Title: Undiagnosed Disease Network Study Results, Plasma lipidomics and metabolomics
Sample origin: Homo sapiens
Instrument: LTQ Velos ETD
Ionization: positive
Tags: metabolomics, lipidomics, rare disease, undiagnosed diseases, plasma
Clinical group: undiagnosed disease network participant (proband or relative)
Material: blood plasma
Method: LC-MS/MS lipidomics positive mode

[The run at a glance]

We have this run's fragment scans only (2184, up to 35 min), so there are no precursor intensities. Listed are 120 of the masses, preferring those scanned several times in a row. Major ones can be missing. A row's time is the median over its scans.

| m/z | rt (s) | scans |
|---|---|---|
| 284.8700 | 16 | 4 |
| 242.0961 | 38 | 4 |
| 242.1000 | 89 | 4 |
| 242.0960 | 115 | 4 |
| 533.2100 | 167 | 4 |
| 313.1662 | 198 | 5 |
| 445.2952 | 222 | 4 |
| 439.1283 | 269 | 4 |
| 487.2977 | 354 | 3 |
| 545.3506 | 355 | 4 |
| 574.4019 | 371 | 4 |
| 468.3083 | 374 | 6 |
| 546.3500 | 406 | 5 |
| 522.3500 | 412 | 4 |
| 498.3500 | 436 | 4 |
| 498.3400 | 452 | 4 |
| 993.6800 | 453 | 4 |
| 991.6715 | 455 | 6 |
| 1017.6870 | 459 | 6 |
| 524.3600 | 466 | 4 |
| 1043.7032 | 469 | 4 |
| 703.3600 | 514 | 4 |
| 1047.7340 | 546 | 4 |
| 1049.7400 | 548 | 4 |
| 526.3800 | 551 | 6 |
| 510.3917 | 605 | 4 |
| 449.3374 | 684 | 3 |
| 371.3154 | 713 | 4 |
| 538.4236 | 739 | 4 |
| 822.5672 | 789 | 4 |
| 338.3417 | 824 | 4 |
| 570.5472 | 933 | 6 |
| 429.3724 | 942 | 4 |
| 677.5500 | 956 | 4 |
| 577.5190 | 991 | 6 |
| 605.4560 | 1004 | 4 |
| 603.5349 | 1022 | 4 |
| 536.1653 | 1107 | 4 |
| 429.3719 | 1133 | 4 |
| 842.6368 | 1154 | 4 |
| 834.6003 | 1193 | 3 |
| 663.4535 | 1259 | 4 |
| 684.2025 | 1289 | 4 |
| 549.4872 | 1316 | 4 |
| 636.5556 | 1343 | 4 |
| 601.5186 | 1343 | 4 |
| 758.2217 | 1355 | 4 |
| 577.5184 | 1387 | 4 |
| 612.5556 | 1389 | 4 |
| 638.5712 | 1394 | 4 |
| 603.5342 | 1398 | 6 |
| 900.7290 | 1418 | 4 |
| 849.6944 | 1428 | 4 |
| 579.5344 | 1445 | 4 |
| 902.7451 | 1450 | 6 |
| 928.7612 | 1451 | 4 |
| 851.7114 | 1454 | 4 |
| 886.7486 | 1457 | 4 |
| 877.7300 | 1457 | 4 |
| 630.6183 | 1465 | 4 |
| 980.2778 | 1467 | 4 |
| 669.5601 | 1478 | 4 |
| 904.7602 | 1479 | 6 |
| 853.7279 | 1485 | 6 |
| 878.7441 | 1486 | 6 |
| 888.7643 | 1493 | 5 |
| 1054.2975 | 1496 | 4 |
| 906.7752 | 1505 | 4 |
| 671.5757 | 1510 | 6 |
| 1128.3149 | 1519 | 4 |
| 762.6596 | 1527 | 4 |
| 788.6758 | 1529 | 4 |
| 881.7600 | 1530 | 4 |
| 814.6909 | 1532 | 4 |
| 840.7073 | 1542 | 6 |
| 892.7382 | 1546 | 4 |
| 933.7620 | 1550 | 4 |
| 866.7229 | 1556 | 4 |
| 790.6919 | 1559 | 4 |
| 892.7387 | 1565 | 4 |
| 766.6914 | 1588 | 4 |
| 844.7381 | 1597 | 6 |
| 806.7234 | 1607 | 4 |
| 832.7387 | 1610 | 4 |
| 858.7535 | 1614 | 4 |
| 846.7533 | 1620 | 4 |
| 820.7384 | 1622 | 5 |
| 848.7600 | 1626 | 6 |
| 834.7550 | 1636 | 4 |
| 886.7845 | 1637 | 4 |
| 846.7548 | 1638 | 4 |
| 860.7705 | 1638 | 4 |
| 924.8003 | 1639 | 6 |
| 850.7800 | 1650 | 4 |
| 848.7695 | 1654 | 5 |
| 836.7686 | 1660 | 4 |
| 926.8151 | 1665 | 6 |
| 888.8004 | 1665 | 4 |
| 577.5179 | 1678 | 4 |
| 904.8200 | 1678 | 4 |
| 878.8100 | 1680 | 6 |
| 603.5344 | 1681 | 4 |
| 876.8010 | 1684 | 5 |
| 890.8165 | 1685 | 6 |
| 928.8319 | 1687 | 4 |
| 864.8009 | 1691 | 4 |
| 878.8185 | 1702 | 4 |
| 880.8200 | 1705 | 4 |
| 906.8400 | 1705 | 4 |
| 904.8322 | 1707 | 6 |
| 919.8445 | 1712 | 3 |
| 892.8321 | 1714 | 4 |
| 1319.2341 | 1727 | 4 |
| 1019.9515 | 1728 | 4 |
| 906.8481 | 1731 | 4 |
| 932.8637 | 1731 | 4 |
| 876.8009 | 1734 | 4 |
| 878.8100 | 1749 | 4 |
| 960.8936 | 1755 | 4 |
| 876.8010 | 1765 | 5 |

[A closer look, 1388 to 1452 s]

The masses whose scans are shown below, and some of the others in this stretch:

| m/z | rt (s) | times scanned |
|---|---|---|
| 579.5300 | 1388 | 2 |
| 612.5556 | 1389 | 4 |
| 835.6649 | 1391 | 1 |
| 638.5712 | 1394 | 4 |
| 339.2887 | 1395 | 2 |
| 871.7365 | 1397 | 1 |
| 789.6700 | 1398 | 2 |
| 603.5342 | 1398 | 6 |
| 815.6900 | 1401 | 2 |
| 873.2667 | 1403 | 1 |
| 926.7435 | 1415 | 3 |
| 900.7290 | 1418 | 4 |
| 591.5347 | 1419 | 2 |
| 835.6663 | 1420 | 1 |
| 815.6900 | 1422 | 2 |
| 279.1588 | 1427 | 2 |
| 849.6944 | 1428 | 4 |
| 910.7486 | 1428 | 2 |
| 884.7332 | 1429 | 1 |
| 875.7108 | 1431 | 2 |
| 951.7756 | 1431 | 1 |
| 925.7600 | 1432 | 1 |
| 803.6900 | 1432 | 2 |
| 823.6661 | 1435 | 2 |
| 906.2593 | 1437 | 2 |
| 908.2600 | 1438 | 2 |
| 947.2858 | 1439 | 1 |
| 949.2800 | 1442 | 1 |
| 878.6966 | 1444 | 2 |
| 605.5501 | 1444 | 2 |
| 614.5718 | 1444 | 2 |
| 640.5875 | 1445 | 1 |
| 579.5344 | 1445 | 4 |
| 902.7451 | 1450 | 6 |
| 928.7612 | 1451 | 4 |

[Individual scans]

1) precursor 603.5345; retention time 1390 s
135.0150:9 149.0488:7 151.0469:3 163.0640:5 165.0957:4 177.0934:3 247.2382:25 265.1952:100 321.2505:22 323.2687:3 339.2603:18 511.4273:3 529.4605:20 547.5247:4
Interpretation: Tentative composition C39H71O4+.
Peaks:
- m/z 265.1952 C20H25+
- m/z 529.4605 C35H61O3+

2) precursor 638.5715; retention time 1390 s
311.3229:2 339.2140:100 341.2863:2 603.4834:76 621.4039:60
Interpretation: Ion formula C39H76NO5+; adduct and structure open. A better scan would help confirm this. Some main peaks are unassigned, so the spectrum may be mixed.

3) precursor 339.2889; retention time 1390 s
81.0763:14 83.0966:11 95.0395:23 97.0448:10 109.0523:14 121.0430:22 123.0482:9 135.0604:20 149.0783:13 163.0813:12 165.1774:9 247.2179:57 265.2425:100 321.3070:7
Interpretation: Ion formula C21H39O3+; adduct and structure open. A better scan would help confirm this. Some main peaks are unassigned, so the spectrum may be mixed.

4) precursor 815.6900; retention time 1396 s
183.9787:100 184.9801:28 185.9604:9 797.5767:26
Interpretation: A weak lead: SM 42:2;O2, C47H93N2O6P, [M+H]+. What was isolated is the M+2 isotope of that ion.

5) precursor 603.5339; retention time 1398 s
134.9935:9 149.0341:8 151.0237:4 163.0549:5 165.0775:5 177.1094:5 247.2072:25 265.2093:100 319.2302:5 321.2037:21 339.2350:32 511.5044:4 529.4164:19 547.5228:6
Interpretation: Tentative composition C39H71O4+. Some main peaks are unassigned, so the spectrum may be mixed.

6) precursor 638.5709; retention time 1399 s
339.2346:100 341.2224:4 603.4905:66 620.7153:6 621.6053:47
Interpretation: Ion formula C39H76NO5+; adduct and structure open. A better scan would help confirm this. Some main peaks are unassigned, so the spectrum may be mixed.

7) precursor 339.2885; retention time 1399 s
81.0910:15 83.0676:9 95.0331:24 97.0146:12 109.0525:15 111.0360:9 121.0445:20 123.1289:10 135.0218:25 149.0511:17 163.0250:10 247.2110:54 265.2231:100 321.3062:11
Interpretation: Tentative composition C21H39O3+. A better scan would help confirm this. Some main peaks are unassigned, so the spectrum may be mixed.

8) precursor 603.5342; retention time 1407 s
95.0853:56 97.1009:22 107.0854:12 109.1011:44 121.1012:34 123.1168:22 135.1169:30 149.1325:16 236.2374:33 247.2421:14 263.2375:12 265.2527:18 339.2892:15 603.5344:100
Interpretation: C39H71O4+; most likely C39H72O5 as [M+H-H2O]+. No structure assigned. Likely class: Glycerolipids.
Peaks:
- m/z 95.0853 C7H11+
- m/z 97.1009 C7H13+
- m/z 107.0854 C8H11+
- m/z 109.1011 C8H13+
- m/z 121.1012 C9H13+
- m/z 123.1168 C9H15+
- m/z 135.1169 C10H15+
- m/z 149.1325 C11H17+
- m/z 247.2421 C18H31+
- m/z 263.2375 C18H31O+
- m/z 265.2527 C18H33O+
- m/z 339.2892 C21H39O3+
- m/z 603.5344 precursor

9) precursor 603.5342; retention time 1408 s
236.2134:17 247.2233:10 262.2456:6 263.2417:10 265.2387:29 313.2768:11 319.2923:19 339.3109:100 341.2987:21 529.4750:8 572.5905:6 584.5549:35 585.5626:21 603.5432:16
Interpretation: Tentative composition C39H71O4+. A better scan would help confirm this. Some main peaks are unassigned, so the spectrum may be mixed.

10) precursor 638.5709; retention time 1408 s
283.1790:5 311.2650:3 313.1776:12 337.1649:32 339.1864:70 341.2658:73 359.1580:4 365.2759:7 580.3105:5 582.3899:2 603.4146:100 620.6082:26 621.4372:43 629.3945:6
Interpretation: Ion formula C39H76NO5+; adduct and structure open. A better scan would help confirm this. Some main peaks are unassigned, so the spectrum may be mixed.

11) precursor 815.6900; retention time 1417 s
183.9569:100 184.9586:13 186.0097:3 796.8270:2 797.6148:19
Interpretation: Tentative composition C47H94N2O6P+. What was isolated is the M+2 isotope of that ion.

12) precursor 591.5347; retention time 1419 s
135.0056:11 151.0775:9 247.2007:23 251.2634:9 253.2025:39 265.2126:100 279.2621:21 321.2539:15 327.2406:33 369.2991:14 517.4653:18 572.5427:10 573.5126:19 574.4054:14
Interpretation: Tentative composition C38H71O4+. Some main peaks are unassigned, so the spectrum may be mixed.

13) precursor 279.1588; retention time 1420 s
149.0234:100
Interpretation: C16H23O4+; most likely C16H22O4 as [M+H]+. No structure assigned. Likely class: Benzene and substituted derivatives.
Ranked candidates for C16H22O4 [M+H]+:
- Dibutyl phthalate, CCCCOC(=O)c1ccccc1C(=O)OCCCC 0.27
- Diisobutyl phthalate, CC(C)COC(=O)c1ccccc1C(=O)OCC(C)C 0.07
- Octyl hydrogen phthalate, CCCCCCCCOC(=O)c1ccccc1C(=O)O 0.06
- MEHP, CCCCC(CC)COC(=O)c1ccccc1C(=O)O 0.05
- not listed 0.55
Peaks:
- m/z 149.0234 C8H5O3+

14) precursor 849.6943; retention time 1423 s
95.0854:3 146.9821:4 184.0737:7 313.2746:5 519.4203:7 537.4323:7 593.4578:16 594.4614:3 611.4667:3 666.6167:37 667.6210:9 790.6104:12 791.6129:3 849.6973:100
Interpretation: Low-mass fragments fit 95.0854 C7H11+. No formula scored well. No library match.

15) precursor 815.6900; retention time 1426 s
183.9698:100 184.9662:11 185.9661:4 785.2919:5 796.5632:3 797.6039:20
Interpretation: Tentative composition C47H94N2O6P+. What was isolated is the M+2 isotope of that ion.

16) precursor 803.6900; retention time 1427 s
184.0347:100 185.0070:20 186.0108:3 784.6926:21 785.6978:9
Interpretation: Tentative composition C46H94N2O6P+. What was isolated is the M+2 isotope of that ion.

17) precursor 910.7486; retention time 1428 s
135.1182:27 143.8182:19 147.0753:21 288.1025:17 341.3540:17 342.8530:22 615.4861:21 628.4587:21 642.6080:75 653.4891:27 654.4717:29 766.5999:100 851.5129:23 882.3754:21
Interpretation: Tentative composition C57H100NO7+.
Peaks:
- m/z 288.1025 C19H14NO2+
- m/z 615.4861 C38H65NO5+•
- m/z 628.4587 C38H62NO6+
- m/z 642.6080 C47H78+•
- m/z 654.4717 C40H64NO6+
- m/z 766.5999 C48H80NO6+

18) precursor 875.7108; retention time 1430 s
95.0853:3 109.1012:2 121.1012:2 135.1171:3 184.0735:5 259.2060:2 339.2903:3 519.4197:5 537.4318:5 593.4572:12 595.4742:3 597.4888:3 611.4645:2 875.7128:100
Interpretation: Low-mass fragments fit 135.1171 C10H15+, 121.1012 C9H13+, 109.1012 C8H13+, 95.0853 C7H11+. No formula scored well. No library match.

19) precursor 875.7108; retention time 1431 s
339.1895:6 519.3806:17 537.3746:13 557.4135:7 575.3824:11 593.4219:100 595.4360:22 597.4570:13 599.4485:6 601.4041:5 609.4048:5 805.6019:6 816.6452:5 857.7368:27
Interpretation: Tentative composition C57H95O6+.
Peaks:
- m/z 593.4219 C38H57O5+
- m/z 595.4360 C38H59O5+

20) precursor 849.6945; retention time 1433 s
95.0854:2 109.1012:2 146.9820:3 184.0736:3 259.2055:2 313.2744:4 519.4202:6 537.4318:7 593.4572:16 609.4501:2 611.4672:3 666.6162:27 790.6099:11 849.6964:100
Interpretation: Low-mass fragments fit 109.1012 C8H13+, 95.0854 C7H11+. No formula scored well. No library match.

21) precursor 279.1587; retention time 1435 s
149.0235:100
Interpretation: C16H23O4+; most likely C16H22O4 as [M+H]+. No structure assigned. Likely class: Benzene and substituted derivatives. A better scan would help confirm this.
Ranked candidates for C16H22O4 [M+H]+:
- Dibutyl phthalate, CCCCOC(=O)c1ccccc1C(=O)OCCCC 0.25
- Diisobutyl phthalate, CC(C)COC(=O)c1ccccc1C(=O)OCC(C)C 0.07
- Octyl hydrogen phthalate, CCCCCCCCOC(=O)c1ccccc1C(=O)O 0.06
- not listed 0.62
Peaks:
- m/z 149.0235 C8H5O3+

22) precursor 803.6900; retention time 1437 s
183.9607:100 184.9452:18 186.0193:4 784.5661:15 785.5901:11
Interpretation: Tentative composition C46H94N2O6P+. What was isolated is the M+2 isotope of that ion.

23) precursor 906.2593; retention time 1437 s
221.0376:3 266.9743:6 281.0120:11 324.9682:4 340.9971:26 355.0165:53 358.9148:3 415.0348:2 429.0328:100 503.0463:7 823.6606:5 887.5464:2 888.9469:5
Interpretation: Likely siloxane background ion. A better scan would help confirm this.

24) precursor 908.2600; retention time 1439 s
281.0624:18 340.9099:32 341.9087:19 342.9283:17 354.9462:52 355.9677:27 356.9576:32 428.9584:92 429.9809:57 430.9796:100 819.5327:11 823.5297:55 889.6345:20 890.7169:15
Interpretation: Likely siloxane background ion. A better scan would help confirm this.

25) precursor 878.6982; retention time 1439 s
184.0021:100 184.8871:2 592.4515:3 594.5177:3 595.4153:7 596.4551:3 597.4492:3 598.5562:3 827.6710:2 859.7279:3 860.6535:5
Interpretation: Likely the lipid PC O-44:5 (C52H96NO7P, [M+H]+). A better scan would help confirm this.

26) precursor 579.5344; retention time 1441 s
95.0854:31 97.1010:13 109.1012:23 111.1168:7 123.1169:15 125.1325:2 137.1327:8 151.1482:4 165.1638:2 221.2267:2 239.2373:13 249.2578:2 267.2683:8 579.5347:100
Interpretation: Tentative composition C37H71O4+.
Peaks:
- m/z 95.0854 C7H11+
- m/z 97.1010 C7H13+
- m/z 109.1012 C8H13+
- m/z 111.1168 C8H15+
- m/z 123.1169 C9H15+
- m/z 125.1325 C9H17+
- m/z 137.1327 C10H17+
- m/z 151.1482 C11H19+
- m/z 165.1638 C12H21+
- m/z 221.2267 C16H29+
- m/z 239.2373 C16H31O+
- m/z 249.2578 C18H33+
- m/z 267.2683 C18H35O+
- m/z 579.5347 precursor

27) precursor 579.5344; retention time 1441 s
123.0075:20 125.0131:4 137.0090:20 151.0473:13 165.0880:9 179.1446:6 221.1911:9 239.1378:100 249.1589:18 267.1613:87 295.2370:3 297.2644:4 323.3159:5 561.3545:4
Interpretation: Ion formula C37H71O4+; adduct and structure open. A better scan would help confirm this.

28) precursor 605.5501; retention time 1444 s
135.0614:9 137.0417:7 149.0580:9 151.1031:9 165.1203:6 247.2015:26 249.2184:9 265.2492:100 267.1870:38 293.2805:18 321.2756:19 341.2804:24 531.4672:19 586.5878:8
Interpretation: Ion formula C39H73O4+; adduct and structure open. A better scan would help confirm this. Some main peaks are unassigned, so the spectrum may be mixed.

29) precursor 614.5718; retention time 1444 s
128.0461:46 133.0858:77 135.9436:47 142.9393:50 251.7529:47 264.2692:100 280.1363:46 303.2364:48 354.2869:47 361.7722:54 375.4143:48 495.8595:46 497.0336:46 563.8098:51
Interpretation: Tentative composition C37H76NO5+.

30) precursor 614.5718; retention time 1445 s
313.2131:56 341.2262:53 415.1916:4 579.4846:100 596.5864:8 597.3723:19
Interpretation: Tentative composition C37H76NO5+. Some main peaks are unassigned, so the spectrum may be mixed.

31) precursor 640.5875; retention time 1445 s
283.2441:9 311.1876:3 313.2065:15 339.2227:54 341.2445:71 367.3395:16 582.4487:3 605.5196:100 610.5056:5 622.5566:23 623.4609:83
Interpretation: Tentative composition C39H78NO5+.

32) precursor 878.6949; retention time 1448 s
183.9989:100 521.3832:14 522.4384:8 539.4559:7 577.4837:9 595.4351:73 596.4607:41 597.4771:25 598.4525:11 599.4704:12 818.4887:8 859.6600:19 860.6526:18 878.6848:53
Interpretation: Tentative composition C52H97NO7P+. A better scan would help confirm this.

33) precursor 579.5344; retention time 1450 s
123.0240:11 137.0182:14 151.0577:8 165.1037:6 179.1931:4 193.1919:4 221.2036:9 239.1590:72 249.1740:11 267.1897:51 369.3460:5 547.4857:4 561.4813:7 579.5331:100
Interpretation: Ion formula C37H71O4+; adduct and structure open. A better scan would help confirm this. Some main peaks are unassigned, so the spectrum may be mixed.

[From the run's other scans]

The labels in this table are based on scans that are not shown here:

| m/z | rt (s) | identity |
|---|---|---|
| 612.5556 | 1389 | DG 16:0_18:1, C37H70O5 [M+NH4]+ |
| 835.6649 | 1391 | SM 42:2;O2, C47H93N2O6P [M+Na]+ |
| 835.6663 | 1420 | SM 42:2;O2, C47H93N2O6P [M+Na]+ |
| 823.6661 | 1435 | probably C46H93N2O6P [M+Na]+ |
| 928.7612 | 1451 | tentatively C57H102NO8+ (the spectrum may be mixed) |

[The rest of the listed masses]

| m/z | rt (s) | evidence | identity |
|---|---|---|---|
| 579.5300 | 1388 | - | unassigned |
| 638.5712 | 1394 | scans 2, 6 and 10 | probably C39H76NO5+ (the spectrum may be mixed) |
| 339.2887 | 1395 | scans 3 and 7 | probably C21H39O3+ (the spectrum may be mixed) |
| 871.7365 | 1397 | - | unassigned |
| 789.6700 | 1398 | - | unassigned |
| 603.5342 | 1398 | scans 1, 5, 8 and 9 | probably C39H72O5 [M+H-H2O]+ |
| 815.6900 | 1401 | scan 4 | perhaps an isotope peak of C47H94N2O6P+ |
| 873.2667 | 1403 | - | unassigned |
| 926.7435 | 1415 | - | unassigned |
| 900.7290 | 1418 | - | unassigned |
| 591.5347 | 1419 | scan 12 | tentatively C38H71O4+ (the spectrum may be mixed) |
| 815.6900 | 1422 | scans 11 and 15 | perhaps an isotope peak of C47H94N2O6P+ |
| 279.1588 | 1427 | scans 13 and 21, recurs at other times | probably C16H22O4 [M+H]+ (perhaps background, or a peak's tail) |
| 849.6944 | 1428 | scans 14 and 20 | unassigned |
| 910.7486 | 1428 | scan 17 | tentatively C57H100NO7+ |
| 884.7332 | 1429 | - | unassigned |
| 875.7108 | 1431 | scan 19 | tentatively C57H95O6+ |
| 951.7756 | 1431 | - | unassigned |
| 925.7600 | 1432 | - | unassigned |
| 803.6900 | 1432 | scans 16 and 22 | perhaps an isotope peak of C46H94N2O6P+ |
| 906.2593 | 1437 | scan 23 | probably a siloxane background ion |
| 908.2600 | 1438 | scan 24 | probably a siloxane background ion |
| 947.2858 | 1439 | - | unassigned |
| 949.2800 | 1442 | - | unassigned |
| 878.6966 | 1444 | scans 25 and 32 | likely PC O-44:5, C52H96NO7P [M+H]+ |
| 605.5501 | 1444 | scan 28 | probably C39H73O4+ (the spectrum may be mixed) |
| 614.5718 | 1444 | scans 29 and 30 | tentatively C37H76NO5+ |
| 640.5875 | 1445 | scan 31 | tentatively C39H78NO5+ |
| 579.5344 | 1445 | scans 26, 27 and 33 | tentatively C37H71O4+ |
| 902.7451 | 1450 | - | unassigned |